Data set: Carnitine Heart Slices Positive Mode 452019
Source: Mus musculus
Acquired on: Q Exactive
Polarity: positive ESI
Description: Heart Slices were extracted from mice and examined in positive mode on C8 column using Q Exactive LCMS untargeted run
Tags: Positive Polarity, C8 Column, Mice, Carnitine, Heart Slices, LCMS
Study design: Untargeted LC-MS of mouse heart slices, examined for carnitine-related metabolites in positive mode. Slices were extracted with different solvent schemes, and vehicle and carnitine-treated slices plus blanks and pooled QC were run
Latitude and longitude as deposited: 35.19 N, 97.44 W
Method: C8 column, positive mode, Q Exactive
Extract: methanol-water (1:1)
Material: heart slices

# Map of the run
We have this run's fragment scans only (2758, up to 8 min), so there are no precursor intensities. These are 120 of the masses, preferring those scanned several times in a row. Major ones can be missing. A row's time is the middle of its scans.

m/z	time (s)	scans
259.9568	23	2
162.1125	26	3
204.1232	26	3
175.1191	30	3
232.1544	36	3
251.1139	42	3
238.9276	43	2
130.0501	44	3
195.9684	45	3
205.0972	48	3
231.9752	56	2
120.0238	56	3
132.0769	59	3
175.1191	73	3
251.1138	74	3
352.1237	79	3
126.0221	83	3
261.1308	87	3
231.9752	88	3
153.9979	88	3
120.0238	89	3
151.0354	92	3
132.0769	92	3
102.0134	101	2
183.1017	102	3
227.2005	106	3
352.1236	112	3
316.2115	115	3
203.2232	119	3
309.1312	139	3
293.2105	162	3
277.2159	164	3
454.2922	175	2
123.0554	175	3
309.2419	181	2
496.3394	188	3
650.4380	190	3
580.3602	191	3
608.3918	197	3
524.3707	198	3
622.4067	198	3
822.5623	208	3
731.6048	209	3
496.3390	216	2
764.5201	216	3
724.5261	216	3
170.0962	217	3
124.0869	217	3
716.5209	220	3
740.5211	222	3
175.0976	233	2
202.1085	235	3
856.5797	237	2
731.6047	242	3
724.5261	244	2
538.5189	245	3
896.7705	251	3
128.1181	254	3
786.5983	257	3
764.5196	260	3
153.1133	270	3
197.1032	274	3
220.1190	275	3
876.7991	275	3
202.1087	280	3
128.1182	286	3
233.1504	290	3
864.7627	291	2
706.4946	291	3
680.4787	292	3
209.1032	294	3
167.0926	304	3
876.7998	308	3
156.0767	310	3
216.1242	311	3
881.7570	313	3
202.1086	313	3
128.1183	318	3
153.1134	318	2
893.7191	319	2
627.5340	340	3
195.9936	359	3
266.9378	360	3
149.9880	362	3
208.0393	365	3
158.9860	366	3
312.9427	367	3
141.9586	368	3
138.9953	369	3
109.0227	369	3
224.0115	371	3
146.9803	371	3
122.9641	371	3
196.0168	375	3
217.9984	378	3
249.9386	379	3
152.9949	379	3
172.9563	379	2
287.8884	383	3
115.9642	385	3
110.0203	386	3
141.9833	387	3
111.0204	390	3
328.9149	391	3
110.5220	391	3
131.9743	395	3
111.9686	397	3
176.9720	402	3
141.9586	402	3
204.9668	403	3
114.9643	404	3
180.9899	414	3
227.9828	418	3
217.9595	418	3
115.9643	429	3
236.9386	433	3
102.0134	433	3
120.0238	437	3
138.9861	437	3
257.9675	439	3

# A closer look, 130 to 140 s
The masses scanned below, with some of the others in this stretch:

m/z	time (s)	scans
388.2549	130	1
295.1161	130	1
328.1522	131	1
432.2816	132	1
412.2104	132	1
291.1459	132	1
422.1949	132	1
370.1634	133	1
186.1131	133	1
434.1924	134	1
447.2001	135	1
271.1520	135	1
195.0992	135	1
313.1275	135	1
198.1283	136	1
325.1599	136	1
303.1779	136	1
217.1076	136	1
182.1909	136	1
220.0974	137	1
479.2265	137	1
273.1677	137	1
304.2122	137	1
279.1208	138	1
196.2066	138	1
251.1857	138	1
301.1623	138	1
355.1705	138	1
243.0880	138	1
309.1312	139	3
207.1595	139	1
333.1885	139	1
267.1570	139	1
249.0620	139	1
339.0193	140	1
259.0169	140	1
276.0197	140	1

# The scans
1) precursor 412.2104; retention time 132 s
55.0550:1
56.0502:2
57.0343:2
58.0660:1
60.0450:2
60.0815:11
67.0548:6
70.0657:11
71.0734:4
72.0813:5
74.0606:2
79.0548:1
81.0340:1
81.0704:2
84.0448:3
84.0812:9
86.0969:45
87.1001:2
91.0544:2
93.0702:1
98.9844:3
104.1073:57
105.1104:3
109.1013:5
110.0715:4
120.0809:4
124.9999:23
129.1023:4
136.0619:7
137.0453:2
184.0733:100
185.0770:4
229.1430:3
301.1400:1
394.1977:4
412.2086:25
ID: A weak lead: LPC 9:1;O, C17H34NO8P, [M+H]+.
Fragment ions:
60.0815 = C3H10N+
67.0548 = C5H7+
70.0657 = C4H8N+
72.0813 = C4H10N+
84.0812 = C5H10N+
86.0969 = C5H12N+
104.1073 = C5H14NO+
109.1013 = C8H13+
124.9999 = C2H6O4P+
184.0733 = C5H15NO4P+
412.2086 = C17H35NO8P+ precursor

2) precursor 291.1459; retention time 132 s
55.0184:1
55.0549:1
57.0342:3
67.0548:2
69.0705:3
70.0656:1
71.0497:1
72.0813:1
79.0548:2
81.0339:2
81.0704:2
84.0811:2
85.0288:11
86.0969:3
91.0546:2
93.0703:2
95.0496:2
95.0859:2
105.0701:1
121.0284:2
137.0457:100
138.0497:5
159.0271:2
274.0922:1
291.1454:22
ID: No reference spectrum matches. Tentative formulas, best first: C14H19N4O3+, score 0.12. Small ions: 85.0288 C4H5O2+.

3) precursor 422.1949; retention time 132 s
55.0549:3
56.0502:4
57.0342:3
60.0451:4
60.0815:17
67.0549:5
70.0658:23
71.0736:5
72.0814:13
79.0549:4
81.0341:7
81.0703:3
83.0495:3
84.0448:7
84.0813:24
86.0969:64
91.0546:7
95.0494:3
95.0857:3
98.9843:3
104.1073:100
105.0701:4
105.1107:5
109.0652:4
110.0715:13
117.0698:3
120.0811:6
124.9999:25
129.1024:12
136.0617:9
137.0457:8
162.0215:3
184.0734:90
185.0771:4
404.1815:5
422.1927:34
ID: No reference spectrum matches. Formula: undetermined. Small ions: 129.1024 C6H13N2O+, 120.0811 C8H10N+, 110.0715 C5H8N3+, 104.1073 C5H14NO+, 91.0546 C7H7+, 86.0969 C5H12N+, 84.0813 C5H10N+, 84.0448 C4H6NO+, 81.0341 C5H5O+, 72.0814 C4H10N+, 70.0658 C4H8N+, 67.0549 C5H7+, 60.0815 C3H10N+. Possible markers: 104.1073 (choline), 84.0813 (lysine or pipecolate immonium), 70.0658 (proline immonium).

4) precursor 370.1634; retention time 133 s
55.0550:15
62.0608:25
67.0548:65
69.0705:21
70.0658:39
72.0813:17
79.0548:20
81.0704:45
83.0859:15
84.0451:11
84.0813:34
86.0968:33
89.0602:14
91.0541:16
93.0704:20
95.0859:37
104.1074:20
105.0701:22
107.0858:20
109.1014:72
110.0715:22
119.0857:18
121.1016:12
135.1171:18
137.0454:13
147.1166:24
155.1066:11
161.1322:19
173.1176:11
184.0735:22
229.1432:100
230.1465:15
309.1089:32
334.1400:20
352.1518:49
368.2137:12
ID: Composition C14H29NO8P+; not identified further. Likely class: Glycerophospholipids.
Fragment ions:
55.0550 = C4H7+
62.0608 = C2H8NO+
67.0548 = C5H7+
69.0705 = C5H9+
70.0658 = C4H8N+
72.0813 = C4H10N+
79.0548 = C6H7+
81.0704 = C6H9+
83.0859 = C6H11+
84.0451 = C4H6NO+
84.0813 = C5H10N+
86.0968 = C5H12N+
89.0602 = C4H9O2+
91.0541 = C7H7+
93.0704 = C7H9+
95.0859 = C7H11+
104.1074 = C5H14NO+
105.0701 = C8H9+
107.0858 = C8H11+
109.1014 = C8H13+
119.0857 = C9H11+
121.1016 = C9H13+
135.1171 = C10H15+
137.0454 = C4H9O5+
147.1166 = C11H15+
155.1066 = C9H15O2+
161.1322 = C12H17+
173.1176 = C9H17O3+
184.0735 = C5H15NO4P+
229.1432 = C12H21O4+
352.1518 = C14H27NO7P+ loss of H2O

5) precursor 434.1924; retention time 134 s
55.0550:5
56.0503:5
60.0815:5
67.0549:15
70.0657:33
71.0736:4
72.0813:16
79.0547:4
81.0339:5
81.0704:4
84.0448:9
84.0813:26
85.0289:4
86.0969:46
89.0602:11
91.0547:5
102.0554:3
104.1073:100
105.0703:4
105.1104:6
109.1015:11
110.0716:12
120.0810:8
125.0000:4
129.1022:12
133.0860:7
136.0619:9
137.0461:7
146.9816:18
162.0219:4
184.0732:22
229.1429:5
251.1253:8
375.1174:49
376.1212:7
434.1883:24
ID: Elutes with scan 1, and the two masses fit one molecule, C17H34NO8P, as [M+H]+ there and [M+Na]+ here. A weak lead: LPC 9:1;O, C17H34NO8P, [M+Na]+. This scan alone may not settle the call.
Fragment ions:
55.0550 = C4H7+
56.0503 = C3H6N+
60.0815 = C3H10N+
67.0549 = C5H7+
70.0657 = C4H8N+
72.0813 = C4H10N+
81.0339 = C5H5O+
84.0448 = C4H6NO+
84.0813 = C5H10N+
86.0969 = C5H12N+
89.0602 = C4H9O2+
91.0547 = C7H7+
104.1073 = C5H14NO+
109.1015 = C8H13+
120.0810 = C8H10N+
133.0860 = C6H13O3+
146.9816 = C2H5NaO4P+
251.1253 = C12H20NaO4+
375.1174 = C14H25NaO8P+ loss of C3H9N
434.1883 = C17H34NNaO8P+ precursor

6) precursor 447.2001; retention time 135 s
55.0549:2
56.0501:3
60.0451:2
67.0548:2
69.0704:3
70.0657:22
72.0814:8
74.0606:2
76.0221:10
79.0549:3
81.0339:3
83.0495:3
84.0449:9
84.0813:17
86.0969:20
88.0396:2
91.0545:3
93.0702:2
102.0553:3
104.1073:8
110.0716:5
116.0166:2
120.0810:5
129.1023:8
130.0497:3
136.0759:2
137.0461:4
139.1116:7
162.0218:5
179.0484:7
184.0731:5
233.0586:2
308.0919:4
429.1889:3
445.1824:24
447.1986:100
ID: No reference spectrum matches. Formula: undetermined. Small ions: 137.0461 C5H5N4O+, 136.0759 C8H10NO+, 130.0497 C5H8NO3+, 120.0810 C8H10N+, 110.0716 C5H8N3+, 104.1073 C5H14NO+, 102.0553 C4H8NO2+, 93.0702 C7H9+, 91.0545 C7H7+, 88.0396 C3H6NO2+, 86.0969 C5H12N+, 84.0813 C5H10N+, 84.0449 C4H6NO+, 83.0495 C5H7O+, 81.0339 C5H5O+, 79.0549 C6H7+, 74.0606 C3H8NO+, 72.0814 C4H10N+, 70.0657 C4H8N+, 69.0704 C5H9+, 67.0548 C5H7+, 60.0451 C2H6NO+, 56.0501 C3H6N+, 55.0549 C4H7+. Possible markers: 120.0810 (phenylalanine immonium), 110.0716 (histidine immonium), 104.1073 (choline).

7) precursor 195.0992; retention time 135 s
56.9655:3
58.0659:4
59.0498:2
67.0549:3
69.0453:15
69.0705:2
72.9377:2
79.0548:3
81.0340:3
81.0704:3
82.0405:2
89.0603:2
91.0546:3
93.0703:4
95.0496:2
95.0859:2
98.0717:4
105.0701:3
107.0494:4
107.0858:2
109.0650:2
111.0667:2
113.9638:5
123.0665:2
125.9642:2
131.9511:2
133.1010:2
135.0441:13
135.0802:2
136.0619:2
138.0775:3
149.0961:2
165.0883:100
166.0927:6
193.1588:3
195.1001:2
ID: Ion formula probably C9H16NaO3+. The call may need more than this one scan.
Fragment ions:
93.0703 = C7H9+
165.0883 = C8H14NaO2+ loss of CH2O
195.1001 = C9H16NaO3+ precursor

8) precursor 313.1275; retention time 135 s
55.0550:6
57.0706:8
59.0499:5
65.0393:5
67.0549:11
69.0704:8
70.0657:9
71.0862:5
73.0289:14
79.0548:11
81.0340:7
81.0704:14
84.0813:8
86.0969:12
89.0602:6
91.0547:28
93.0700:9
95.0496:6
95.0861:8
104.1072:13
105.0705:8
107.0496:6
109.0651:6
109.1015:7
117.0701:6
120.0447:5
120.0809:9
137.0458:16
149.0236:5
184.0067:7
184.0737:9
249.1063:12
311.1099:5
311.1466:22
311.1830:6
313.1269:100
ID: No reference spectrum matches. Formula: undetermined. Small ions: 120.0809 C8H10N+, 117.0701 C9H9+, 109.1015 C8H13+, 109.0651 C7H9O+, 107.0496 C7H7O+, 105.0705 C8H9+, 104.1072 C5H14NO+, 95.0861 C7H11+, 95.0496 C6H7O+, 93.0700 C7H9+, 91.0547 C7H7+, 89.0602 C4H9O2+, 86.0969 C5H12N+, 84.0813 C5H10N+, 81.0704 C6H9+, 81.0340 C5H5O+, 79.0548 C6H7+, 73.0289 C3H5O2+, 71.0862 C5H11+, 70.0657 C4H8N+, 69.0704 C5H9+, 67.0549 C5H7+, 65.0393 C5H5+, 59.0499 C3H7O+, 57.0706 C4H9+, 55.0550 C4H7+. Possible markers: 120.0809 (phenylalanine immonium), 104.1072 (choline), 91.0547 (benzyl or tropylium).

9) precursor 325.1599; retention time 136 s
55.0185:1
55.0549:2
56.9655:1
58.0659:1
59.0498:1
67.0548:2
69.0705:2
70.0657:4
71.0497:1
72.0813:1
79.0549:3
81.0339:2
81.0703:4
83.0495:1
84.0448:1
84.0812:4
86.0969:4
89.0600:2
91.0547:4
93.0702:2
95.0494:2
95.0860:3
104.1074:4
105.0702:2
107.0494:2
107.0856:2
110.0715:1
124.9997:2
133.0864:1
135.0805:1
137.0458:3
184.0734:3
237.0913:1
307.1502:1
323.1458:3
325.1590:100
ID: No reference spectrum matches. Tentative formulas, best first: C12H25N2O8+, score 0.79. If right, neutral C12H24N2O8, [M+H]+. Assuming C12H25N2O8+: fragment formulas: 307.1502 C12H23N2O7+, 137.0458 C4H9O5+, 135.0805 C9H11O+, 133.0864 C6H13O3+, 107.0856 C8H11+, 107.0494 C7H7O+, 105.0702 C8H9+, 104.1074 C5H14NO+, 95.0860 C7H11+, 95.0494 C6H7O+, 93.0702 C7H9+, 91.0547 C7H7+, 89.0600 C4H9O2+, 86.0969 C5H12N+, 84.0812 C5H10N+, 84.0448 C4H6NO+, 83.0495 C5H7O+, 81.0703 C6H9+, 81.0339 C5H5O+, 79.0549 C6H7+, 72.0813 C4H10N+, 71.0497 C4H7O+, 70.0657 C4H8N+, 69.0705 C5H9+, 67.0548 C5H7+, 59.0498 C3H7O+, 58.0659 C3H8N+, 55.0549 C4H7+, 55.0185 C3H3O+. Precursor loses H2O to 307.1502.

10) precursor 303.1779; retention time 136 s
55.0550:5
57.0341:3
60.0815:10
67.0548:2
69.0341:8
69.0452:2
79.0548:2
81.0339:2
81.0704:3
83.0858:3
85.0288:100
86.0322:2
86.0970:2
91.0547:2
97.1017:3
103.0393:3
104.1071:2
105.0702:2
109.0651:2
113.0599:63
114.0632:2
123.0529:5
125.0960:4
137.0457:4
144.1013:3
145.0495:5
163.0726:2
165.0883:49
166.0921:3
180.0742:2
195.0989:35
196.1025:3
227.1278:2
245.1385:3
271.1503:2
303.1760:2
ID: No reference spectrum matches. Formula: undetermined. Small ions: 85.0288 C4H5O2+, 69.0341 C4H5O+, 60.0815 C3H10N+, 55.0550 C4H7+. Possible markers: 85.0288 (the acylcarnitine marker).

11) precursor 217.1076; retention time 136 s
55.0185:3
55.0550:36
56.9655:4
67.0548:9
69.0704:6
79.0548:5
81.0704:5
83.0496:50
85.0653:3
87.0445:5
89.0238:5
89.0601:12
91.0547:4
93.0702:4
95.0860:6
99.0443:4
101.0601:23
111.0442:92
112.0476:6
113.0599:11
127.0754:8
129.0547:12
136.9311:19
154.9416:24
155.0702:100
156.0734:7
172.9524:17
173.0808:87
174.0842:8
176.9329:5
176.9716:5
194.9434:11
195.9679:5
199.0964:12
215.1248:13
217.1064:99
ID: Likely formula C10H16O5 ([M+H]+, ion C10H17O5+).
Fragment ions:
55.0550 = C4H7+
67.0548 = C5H7+
69.0704 = C5H9+
79.0548 = C6H7+
81.0704 = C6H9+
83.0496 = C5H7O+
87.0445 = C4H7O2+
89.0238 = C3H5O3+
89.0601 = C4H9O2+
91.0547 = C7H7+
93.0702 = C7H9+
95.0860 = C7H11+
99.0443 = C5H7O2+
101.0601 = C5H9O2+
111.0442 = C6H7O2+
113.0599 = C6H9O2+
127.0754 = C7H11O2+ loss of C3H6O3
129.0547 = C6H9O3+ loss of C4H8O2
155.0702 = C8H11O3+ loss of C2H6O2
173.0808 = C8H13O4+ loss of C2H4O
199.0964 = C10H15O4+ loss of H2O
217.1064 = C10H17O5+ precursor

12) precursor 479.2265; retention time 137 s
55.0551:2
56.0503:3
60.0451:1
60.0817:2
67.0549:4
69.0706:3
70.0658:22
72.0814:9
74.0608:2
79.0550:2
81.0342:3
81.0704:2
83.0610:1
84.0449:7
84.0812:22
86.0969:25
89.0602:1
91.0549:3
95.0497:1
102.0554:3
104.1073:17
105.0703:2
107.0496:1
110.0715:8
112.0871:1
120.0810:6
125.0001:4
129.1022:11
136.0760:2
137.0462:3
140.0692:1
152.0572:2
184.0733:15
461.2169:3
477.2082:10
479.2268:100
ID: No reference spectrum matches. Formula: undetermined. Precursor loses H2O to 461.2169. Small ions: 137.0462 C5H5N4O+, 136.0760 C8H10NO+, 120.0810 C8H10N+, 110.0715 C5H8N3+, 105.0703 C8H9+, 104.1073 C5H14NO+, 102.0554 C4H8NO2+, 91.0549 C7H7+, 86.0969 C5H12N+, 84.0812 C5H10N+, 84.0449 C4H6NO+, 81.0704 C6H9+, 81.0342 C5H5O+, 79.0550 C6H7+, 74.0608 C3H8NO+, 72.0814 C4H10N+, 70.0658 C4H8N+, 69.0706 C5H9+, 67.0549 C5H7+, 56.0503 C3H6N+, 55.0551 C4H7+. Possible markers: 120.0810 (phenylalanine immonium), 110.0715 (histidine immonium), 104.1073 (choline).

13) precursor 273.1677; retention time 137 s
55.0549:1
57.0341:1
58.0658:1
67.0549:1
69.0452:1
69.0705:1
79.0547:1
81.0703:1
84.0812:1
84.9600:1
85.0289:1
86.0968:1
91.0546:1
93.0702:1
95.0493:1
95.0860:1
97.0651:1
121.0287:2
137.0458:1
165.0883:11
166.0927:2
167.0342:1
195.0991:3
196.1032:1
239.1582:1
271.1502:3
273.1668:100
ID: Ion formula probably C12H26NaO5+. Another ion of the same compound would help confirm this.

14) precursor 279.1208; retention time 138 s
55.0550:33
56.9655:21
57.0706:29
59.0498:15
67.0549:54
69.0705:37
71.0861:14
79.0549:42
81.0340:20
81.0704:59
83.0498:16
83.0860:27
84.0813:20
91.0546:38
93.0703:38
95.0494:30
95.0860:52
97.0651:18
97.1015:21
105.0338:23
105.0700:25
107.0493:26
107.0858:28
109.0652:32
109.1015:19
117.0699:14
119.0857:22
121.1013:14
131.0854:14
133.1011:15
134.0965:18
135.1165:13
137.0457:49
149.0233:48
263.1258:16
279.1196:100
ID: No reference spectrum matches. Formula: undetermined. Precursor loses C6H10O5 to 117.0699. Small ions: 135.1165 C10H15+, 134.0965 C9H12N+, 133.1011 C10H13+, 131.0854 C10H11+, 121.1013 C9H13+, 119.0857 C9H11+, 117.0699 C9H9+, 109.1015 C8H13+, 109.0652 C7H9O+, 107.0858 C8H11+, 107.0493 C7H7O+, 105.0700 C8H9+, 97.1015 C7H13+, 97.0651 C6H9O+, 95.0860 C7H11+, 95.0494 C6H7O+, 93.0703 C7H9+, 91.0546 C7H7+, 84.0813 C5H10N+, 83.0860 C6H11+, 83.0498 C5H7O+, 81.0704 C6H9+, 81.0340 C5H5O+, 79.0549 C6H7+, 71.0861 C5H11+, 69.0705 C5H9+, 67.0549 C5H7+, 59.0498 C3H7O+, 57.0706 C4H9+, 55.0550 C4H7+. Possible markers: 91.0546 (benzyl or tropylium), 84.0813 (lysine or pipecolate immonium).

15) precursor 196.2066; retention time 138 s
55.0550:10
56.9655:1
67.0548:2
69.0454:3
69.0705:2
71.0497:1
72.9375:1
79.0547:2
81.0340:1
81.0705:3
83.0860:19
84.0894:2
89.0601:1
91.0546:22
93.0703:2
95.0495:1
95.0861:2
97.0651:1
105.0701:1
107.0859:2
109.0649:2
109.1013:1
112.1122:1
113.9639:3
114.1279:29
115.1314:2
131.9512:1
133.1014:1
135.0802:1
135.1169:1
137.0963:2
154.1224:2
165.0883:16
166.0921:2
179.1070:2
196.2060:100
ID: Likely formula C13H25N ([M+H]+, ion C13H26N+).
Possible structures for C13H25N [M+H]+ (probability):
15% N,N-Dicyclohexylmethylamine, CN(C1CCCCC1)C1CCCCC1
85% none of these
Fragment ions:
55.0550 = C4H7+
67.0548 = C5H7+
69.0705 = C5H9+
79.0547 = C6H7+
81.0705 = C6H9+
83.0860 = C6H11+
93.0703 = C7H9+
95.0861 = C7H11+
107.0859 = C8H11+
114.1279 = C7H16N+ loss of C6H10
196.2060 = C13H26N+ precursor

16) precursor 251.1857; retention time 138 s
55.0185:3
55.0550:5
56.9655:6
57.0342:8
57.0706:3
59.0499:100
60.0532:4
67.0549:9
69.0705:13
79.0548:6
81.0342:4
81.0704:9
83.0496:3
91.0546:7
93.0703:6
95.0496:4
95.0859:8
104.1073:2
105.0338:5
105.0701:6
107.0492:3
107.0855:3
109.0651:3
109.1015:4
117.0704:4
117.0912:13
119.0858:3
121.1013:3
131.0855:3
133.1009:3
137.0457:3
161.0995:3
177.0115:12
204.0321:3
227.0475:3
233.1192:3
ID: Likely formula C12H26O5 ([M+H]+, ion C12H27O5+). This scan alone may not settle the call.
Possible structures for C12H26O5 [M+H]+ (probability):
24% Tetrapropylene glycol, CC(O)COC(C)COC(C)COC(C)CO
76% none of these
Fragment ions:
55.0550 = C4H7+
57.0342 = C3H5O+
59.0499 = C3H7O+
67.0549 = C5H7+
69.0705 = C5H9+
79.0548 = C6H7+
81.0342 = C5H5O+
81.0704 = C6H9+
91.0546 = C7H7+
93.0703 = C7H9+
95.0496 = C6H7O+
95.0859 = C7H11+
105.0701 = C8H9+
109.1015 = C8H13+
117.0912 = C6H13O2+

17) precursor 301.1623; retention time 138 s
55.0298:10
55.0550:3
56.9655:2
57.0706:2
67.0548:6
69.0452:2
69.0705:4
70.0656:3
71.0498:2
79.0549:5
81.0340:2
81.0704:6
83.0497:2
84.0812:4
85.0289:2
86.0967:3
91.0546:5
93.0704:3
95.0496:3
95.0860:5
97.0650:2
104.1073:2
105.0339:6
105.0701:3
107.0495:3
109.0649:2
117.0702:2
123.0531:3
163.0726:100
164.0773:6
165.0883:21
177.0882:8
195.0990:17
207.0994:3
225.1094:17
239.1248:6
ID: Likely formula C11H20N6O4 ([M+H]+, ion C11H21N6O4+). This scan alone may not settle the call.
Possible structures (probability):
15% COCNc1nc(N(CO)COC)nc(N(CO)COC)n1 as [M+H-H2O]+
6% COCNc1nc(NC(C)=O)nc(N(COC)COC)n1 as [M+H]+
5% COCN(CO)c1nc(NCO)nc(N(COC)COC)n1 as [M+H-H2O]+
3% COCNc1nc(N(C)COC)nc(N(C=O)COC)n1 as [M+H]+
71% none of these
Fragment ions:
55.0298 = C2H3N2+
67.0548 = C5H7+
79.0549 = C6H7+
81.0704 = C6H9+
91.0546 = C7H7+
95.0860 = C7H11+
105.0339 = C7H5O+
177.0882 = C6H13N2O4+
195.0990 = C7H11N6O+
225.1094 = C8H13N6O2+ loss of C3H8O2
239.1248 = C9H15N6O2+ loss of C2H6O2

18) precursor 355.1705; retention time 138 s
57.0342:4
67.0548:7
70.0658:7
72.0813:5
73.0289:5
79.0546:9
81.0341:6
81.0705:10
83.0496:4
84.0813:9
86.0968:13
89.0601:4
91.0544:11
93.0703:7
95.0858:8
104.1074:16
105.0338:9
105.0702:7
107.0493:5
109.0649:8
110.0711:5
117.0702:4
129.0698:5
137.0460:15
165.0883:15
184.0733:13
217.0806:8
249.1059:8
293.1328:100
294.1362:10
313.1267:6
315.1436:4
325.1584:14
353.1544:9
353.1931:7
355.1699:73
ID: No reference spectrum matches. Formula: undetermined. Small ions: 137.0460 C5H5N4O+, 110.0711 C5H8N3+, 109.0649 C7H9O+, 107.0493 C7H7O+, 105.0702 C8H9+, 104.1074 C5H14NO+, 95.0858 C7H11+, 93.0703 C7H9+, 91.0544 C7H7+, 86.0968 C5H12N+, 84.0813 C5H10N+, 81.0705 C6H9+, 81.0341 C5H5O+, 79.0546 C6H7+, 73.0289 C3H5O2+, 70.0658 C4H8N+, 67.0548 C5H7+. Possible markers: 104.1074 (choline).

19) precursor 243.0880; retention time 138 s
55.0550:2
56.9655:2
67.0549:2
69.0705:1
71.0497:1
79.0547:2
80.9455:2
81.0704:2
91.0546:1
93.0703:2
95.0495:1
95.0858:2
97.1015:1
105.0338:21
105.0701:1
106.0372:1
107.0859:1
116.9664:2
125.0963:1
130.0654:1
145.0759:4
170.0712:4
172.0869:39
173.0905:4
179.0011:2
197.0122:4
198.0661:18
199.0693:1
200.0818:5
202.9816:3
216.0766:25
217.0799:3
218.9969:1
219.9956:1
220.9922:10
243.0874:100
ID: [M+H]+ of C12H10N4O2. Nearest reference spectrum lumichrome, Cc1cc2nc3nc(O)nc(O)c3nc2cc1C; the fit is partial, so an isomer is as likely.
Fragment ions:
130.0654 = C9H8N+
145.0759 = C9H9N2+ loss of C3H2N2O2
170.0712 = C10H8N3+ loss of C2H3NO2
172.0869 = C10H10N3+ loss of C2HNO2
198.0661 = C11H8N3O+ loss of CH3NO
200.0818 = C11H10N3O+ loss of HNCO
216.0766 = C11H10N3O2+ loss of HCN
243.0874 = C12H11N4O2+ precursor

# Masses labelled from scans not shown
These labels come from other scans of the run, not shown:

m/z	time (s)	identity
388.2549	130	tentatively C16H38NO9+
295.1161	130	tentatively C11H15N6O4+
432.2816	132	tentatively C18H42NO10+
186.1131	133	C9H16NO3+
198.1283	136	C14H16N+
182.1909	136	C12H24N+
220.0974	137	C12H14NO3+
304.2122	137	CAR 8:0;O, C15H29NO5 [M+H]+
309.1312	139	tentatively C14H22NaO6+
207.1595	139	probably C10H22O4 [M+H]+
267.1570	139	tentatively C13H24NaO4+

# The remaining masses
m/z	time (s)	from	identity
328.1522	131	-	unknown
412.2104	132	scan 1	tentatively LPC 9:1;O, C17H34NO8P [M+H]+
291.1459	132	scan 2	unknown
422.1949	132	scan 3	unknown
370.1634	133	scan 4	C14H29NO8P+
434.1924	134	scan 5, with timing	probably [M+Na]+ of the molecule that gives 412.2104 (tentatively LPC 9:1;O)
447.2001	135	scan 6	unknown
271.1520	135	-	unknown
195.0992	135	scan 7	tentatively C9H16NaO3+
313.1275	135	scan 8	unknown
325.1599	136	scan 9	unknown
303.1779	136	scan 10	unknown
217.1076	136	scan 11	probably C10H16O5 [M+H]+
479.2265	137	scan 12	unknown
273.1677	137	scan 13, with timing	probably [M+Na]+ of the molecule that gives 251.1857 (C12H26O5)
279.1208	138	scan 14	unknown
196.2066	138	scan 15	probably C13H25N [M+H]+
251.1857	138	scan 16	probably C12H26O5 [M+H]+
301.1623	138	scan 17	probably C11H20N6O4 [M+H]+
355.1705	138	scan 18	unknown
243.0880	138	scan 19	tentatively lumichrome or an isomer, C12H10N4O2 [M+H]+
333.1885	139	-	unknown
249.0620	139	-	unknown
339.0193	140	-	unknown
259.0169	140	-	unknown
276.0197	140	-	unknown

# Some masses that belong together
- At 132 s, 2 masses probably come from one molecule, tentatively LPC 9:1;O (C17H34NO8P): 412.2104 [M+H]+ and 434.1924 [M+Na]+.
- At 138 s, 2 masses probably come from one molecule, C12H26O5: 251.1857 [M+H]+ and 273.1677 [M+Na]+.